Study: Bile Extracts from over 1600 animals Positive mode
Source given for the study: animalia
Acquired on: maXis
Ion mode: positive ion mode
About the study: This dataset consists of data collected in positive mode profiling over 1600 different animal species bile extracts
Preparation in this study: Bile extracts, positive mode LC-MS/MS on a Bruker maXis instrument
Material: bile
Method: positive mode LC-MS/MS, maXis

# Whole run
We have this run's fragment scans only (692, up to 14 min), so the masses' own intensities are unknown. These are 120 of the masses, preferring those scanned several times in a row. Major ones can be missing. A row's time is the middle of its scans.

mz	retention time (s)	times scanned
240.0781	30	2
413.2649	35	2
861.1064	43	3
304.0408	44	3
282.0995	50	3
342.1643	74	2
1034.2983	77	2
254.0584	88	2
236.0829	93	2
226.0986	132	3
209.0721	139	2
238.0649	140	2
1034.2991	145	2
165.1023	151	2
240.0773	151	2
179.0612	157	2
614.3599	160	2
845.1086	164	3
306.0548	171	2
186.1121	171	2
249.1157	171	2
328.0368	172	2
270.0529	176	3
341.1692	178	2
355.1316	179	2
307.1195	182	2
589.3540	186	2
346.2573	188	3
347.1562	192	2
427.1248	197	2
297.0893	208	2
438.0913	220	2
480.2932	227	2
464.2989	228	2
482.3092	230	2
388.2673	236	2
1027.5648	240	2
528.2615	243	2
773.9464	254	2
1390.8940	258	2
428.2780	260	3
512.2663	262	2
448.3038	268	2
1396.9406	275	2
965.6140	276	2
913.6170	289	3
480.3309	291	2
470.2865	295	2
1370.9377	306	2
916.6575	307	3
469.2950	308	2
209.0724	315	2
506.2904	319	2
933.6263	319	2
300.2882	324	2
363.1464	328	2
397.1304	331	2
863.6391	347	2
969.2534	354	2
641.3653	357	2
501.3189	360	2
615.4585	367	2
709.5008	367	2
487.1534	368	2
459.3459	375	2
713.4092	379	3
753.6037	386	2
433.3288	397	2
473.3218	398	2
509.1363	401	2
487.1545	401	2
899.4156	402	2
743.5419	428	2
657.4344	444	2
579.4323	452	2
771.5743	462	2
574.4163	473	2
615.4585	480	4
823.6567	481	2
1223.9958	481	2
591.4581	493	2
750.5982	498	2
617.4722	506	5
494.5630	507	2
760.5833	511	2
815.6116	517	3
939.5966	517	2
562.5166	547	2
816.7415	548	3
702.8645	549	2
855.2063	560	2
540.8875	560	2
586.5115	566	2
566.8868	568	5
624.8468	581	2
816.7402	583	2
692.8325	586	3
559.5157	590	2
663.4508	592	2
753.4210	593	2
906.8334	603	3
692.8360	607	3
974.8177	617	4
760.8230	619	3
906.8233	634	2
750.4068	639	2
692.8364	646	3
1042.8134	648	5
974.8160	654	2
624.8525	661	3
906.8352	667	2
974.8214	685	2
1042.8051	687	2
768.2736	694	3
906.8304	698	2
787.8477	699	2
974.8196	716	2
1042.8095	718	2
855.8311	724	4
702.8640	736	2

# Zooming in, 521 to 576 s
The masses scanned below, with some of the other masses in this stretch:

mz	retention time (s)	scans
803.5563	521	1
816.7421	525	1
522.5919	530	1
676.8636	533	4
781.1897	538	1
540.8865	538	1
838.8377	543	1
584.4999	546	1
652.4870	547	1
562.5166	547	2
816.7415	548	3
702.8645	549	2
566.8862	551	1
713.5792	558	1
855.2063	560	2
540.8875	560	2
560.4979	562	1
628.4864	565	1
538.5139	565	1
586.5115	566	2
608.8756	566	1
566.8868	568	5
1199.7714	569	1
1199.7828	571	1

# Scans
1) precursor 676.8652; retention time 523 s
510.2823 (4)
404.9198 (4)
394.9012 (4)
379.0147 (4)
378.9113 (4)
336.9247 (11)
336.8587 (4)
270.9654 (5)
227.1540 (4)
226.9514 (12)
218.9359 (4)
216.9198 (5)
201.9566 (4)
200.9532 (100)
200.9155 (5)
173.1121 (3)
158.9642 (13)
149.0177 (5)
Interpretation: Reads as inorganic or metal-containing ion.

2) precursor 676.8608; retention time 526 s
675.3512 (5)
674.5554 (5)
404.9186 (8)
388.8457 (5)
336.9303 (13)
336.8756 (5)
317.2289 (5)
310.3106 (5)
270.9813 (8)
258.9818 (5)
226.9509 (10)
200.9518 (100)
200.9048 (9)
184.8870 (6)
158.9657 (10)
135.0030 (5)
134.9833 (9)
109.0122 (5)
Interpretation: Reads as inorganic or metal-containing ion. This scan alone may not settle the call.

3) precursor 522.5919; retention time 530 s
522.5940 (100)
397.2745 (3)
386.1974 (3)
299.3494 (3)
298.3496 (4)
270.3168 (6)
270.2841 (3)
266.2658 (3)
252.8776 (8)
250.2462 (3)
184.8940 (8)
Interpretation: Tentative composition C36H76N+. This scan alone may not settle the call.

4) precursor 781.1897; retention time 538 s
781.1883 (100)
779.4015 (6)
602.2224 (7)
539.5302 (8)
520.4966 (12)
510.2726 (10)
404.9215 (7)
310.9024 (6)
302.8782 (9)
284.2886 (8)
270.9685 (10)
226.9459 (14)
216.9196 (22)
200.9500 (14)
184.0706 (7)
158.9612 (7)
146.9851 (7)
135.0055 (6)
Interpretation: Reads as siloxane background ion. This scan alone may not settle the call.

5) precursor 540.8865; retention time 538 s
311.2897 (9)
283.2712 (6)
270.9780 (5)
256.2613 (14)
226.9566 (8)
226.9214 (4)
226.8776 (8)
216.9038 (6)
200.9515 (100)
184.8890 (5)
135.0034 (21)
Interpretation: Reads as inorganic or metal-containing ion.

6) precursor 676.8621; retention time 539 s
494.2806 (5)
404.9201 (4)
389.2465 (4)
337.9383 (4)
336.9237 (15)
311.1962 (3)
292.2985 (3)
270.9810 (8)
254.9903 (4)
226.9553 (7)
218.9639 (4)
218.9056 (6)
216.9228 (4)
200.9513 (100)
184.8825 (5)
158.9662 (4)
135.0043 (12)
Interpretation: Reads as inorganic or metal-containing ion. This scan alone may not settle the call.

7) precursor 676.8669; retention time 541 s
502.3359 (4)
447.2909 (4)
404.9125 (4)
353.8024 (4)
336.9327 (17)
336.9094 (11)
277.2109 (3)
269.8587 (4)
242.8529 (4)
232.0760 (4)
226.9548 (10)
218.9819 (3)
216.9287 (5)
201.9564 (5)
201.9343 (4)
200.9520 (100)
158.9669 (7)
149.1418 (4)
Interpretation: Reads as inorganic or metal-containing ion.

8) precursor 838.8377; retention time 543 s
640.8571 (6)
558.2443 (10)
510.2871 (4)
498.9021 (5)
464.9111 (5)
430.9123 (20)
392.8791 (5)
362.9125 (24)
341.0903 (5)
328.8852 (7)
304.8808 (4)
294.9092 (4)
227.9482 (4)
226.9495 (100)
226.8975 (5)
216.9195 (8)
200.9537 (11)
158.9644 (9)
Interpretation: Reads as salt cluster ion. This scan alone may not settle the call.

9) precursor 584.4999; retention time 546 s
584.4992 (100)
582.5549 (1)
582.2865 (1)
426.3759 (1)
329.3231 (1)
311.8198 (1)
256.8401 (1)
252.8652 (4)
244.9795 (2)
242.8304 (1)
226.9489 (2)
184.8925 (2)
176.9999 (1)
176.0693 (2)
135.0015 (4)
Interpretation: Tentative composition C38H66NO3+. This scan alone may not settle the call.

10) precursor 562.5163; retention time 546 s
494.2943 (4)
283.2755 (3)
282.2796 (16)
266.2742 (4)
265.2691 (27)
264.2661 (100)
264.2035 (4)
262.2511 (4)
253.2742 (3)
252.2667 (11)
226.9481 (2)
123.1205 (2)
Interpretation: Lipid: Cer 18:1;O2/18:2 (C36H67NO3, [M+H]+).
Peaks:
  252.2667 C17H34N+
  264.2661 C18H34N+
  282.2796 C18H36NO+

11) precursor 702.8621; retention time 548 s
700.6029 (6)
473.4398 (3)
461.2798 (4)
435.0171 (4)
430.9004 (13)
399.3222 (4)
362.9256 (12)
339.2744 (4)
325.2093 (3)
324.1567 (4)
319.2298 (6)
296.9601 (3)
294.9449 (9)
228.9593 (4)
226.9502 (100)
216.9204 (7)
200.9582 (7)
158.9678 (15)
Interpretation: Reads as salt cluster ion.

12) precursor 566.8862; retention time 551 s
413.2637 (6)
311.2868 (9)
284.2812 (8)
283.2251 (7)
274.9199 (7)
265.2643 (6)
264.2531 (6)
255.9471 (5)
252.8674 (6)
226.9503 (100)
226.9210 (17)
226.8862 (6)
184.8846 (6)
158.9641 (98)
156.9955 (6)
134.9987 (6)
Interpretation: Reads as salt cluster ion.

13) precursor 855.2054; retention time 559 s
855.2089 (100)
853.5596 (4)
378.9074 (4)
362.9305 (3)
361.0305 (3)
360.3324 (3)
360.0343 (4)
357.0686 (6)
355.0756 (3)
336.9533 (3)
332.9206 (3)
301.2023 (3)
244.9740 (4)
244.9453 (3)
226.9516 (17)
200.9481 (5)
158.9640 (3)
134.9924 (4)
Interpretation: Tentative composition C42H40NaO18+. This scan alone may not settle the call.

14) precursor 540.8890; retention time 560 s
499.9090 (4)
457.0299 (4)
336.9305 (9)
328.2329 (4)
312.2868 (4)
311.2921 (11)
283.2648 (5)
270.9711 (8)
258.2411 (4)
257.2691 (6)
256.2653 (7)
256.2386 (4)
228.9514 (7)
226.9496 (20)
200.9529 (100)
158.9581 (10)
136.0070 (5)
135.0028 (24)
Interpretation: Reads as inorganic or metal-containing ion.

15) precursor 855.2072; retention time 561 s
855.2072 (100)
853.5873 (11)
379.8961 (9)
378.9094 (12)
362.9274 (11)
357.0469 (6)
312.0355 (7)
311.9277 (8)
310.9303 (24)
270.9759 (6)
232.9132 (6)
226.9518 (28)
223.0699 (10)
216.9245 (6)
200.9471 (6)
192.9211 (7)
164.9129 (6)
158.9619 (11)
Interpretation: Tentative composition C42H40NaO18+. This scan alone may not settle the call.

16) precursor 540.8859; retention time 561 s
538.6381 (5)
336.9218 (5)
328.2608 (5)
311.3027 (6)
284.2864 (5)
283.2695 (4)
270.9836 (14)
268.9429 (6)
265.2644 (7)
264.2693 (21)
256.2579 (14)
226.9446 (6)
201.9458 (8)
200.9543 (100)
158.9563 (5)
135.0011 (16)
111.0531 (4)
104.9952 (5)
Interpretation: Reads as inorganic or metal-containing ion. This scan alone may not settle the call.

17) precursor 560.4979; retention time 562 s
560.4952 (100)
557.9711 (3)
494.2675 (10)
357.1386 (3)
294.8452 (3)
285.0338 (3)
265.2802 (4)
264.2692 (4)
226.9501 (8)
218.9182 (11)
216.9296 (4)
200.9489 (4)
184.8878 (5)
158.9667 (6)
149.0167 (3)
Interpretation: Reads as inorganic or metal-containing ion. This scan alone may not settle the call.

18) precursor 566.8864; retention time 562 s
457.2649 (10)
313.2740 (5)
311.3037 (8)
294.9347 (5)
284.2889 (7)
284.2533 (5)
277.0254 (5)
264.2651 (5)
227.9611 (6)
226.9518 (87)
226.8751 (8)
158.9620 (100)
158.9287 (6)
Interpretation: Reads as salt cluster ion. This scan alone may not settle the call.

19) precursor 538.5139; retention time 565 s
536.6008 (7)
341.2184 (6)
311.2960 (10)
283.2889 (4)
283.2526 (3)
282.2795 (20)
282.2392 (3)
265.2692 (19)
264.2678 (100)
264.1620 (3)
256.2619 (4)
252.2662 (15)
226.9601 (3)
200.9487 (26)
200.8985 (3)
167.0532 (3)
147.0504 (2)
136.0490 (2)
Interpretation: Tentatively the lipid Cer 34:1;O2 (C34H67NO3, [M+H]+). This scan alone may not settle the call.
Peaks:
  252.2662 C17H34N+
  256.2619 C16H34NO+
  264.2678 C18H34N+
  282.2795 C18H36NO+
  311.2960 C20H39O2+

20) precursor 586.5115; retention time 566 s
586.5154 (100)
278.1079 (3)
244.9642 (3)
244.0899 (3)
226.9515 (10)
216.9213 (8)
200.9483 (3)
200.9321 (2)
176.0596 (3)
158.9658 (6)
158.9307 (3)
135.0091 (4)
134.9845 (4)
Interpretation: Tentative composition C38H68NO3+. This scan alone may not settle the call.

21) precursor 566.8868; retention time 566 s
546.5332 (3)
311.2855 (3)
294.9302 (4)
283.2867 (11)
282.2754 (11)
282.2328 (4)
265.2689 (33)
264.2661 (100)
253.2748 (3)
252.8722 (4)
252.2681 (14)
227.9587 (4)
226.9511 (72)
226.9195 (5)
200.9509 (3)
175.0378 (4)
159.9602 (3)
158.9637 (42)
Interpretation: Reads as salt cluster ion. This scan alone may not settle the call.

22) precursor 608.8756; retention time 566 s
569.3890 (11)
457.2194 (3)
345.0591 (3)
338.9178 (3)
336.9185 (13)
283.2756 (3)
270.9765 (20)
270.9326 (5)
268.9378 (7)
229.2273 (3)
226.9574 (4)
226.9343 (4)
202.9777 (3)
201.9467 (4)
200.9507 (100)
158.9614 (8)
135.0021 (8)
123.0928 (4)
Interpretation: Reads as inorganic or metal-containing ion.

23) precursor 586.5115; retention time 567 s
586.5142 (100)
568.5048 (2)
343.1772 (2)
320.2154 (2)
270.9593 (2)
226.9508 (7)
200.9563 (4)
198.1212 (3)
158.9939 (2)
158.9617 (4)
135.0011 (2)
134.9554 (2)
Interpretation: Tentative composition C38H68NO3+. This scan alone may not settle the call.

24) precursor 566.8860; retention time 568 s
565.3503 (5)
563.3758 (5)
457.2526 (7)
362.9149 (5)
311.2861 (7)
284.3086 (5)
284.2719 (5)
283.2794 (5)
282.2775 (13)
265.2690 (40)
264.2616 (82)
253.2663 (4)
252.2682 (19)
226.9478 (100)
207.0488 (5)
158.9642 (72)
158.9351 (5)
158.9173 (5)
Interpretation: Reads as salt cluster ion. This scan alone may not settle the call.

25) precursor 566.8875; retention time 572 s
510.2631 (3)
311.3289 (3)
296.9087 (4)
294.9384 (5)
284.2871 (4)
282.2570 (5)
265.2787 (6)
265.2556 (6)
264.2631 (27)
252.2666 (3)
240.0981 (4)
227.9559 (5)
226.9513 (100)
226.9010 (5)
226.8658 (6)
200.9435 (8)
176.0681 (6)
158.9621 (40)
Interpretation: Reads as salt cluster ion. This scan alone may not settle the call.

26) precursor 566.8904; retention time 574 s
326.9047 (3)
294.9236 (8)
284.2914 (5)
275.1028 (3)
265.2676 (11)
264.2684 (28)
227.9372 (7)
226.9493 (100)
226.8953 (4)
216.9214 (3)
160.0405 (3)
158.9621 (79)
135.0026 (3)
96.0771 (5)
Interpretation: Reads as salt cluster ion. This scan alone may not settle the call.

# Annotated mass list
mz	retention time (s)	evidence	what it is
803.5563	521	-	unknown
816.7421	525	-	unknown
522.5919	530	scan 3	tentatively C36H76N+
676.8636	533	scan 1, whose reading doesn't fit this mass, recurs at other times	unknown (perhaps background, or a peak's tail)
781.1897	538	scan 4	probably a siloxane background ion
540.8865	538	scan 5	probably an inorganic or metal-containing ion
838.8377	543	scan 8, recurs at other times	probably a salt cluster ion (perhaps background, or a peak's tail)
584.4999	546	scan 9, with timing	tentatively C38H66NO3+, though it may just be [M+Na]+ of the molecule that gives 562.5166 (Cer 18:1;O2/18:2)
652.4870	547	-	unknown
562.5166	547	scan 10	Cer 18:1;O2/18:2, C36H67NO3 [M+H]+
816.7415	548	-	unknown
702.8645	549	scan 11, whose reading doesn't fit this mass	unknown
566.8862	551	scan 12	probably a salt cluster ion
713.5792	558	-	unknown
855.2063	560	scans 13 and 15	tentatively C42H40NaO18+
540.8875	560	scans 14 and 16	probably an inorganic or metal-containing ion
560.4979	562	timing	probably [M+Na]+ of the molecule that gives 538.5139 (tentatively Cer 34:1;O2)
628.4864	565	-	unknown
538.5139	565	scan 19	tentatively Cer 34:1;O2, C34H67NO3 [M+H]+
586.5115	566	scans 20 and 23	tentatively C38H68NO3+
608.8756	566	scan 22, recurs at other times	probably an inorganic or metal-containing ion (perhaps background, or a peak's tail)
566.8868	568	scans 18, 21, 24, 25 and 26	probably a salt cluster ion
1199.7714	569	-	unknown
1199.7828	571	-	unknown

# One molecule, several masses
- At 565 s, 2 masses probably come from one molecule, tentatively Cer 34:1;O2 (C34H67NO3): 538.5139 [M+H]+ and 560.4979 [M+Na]+.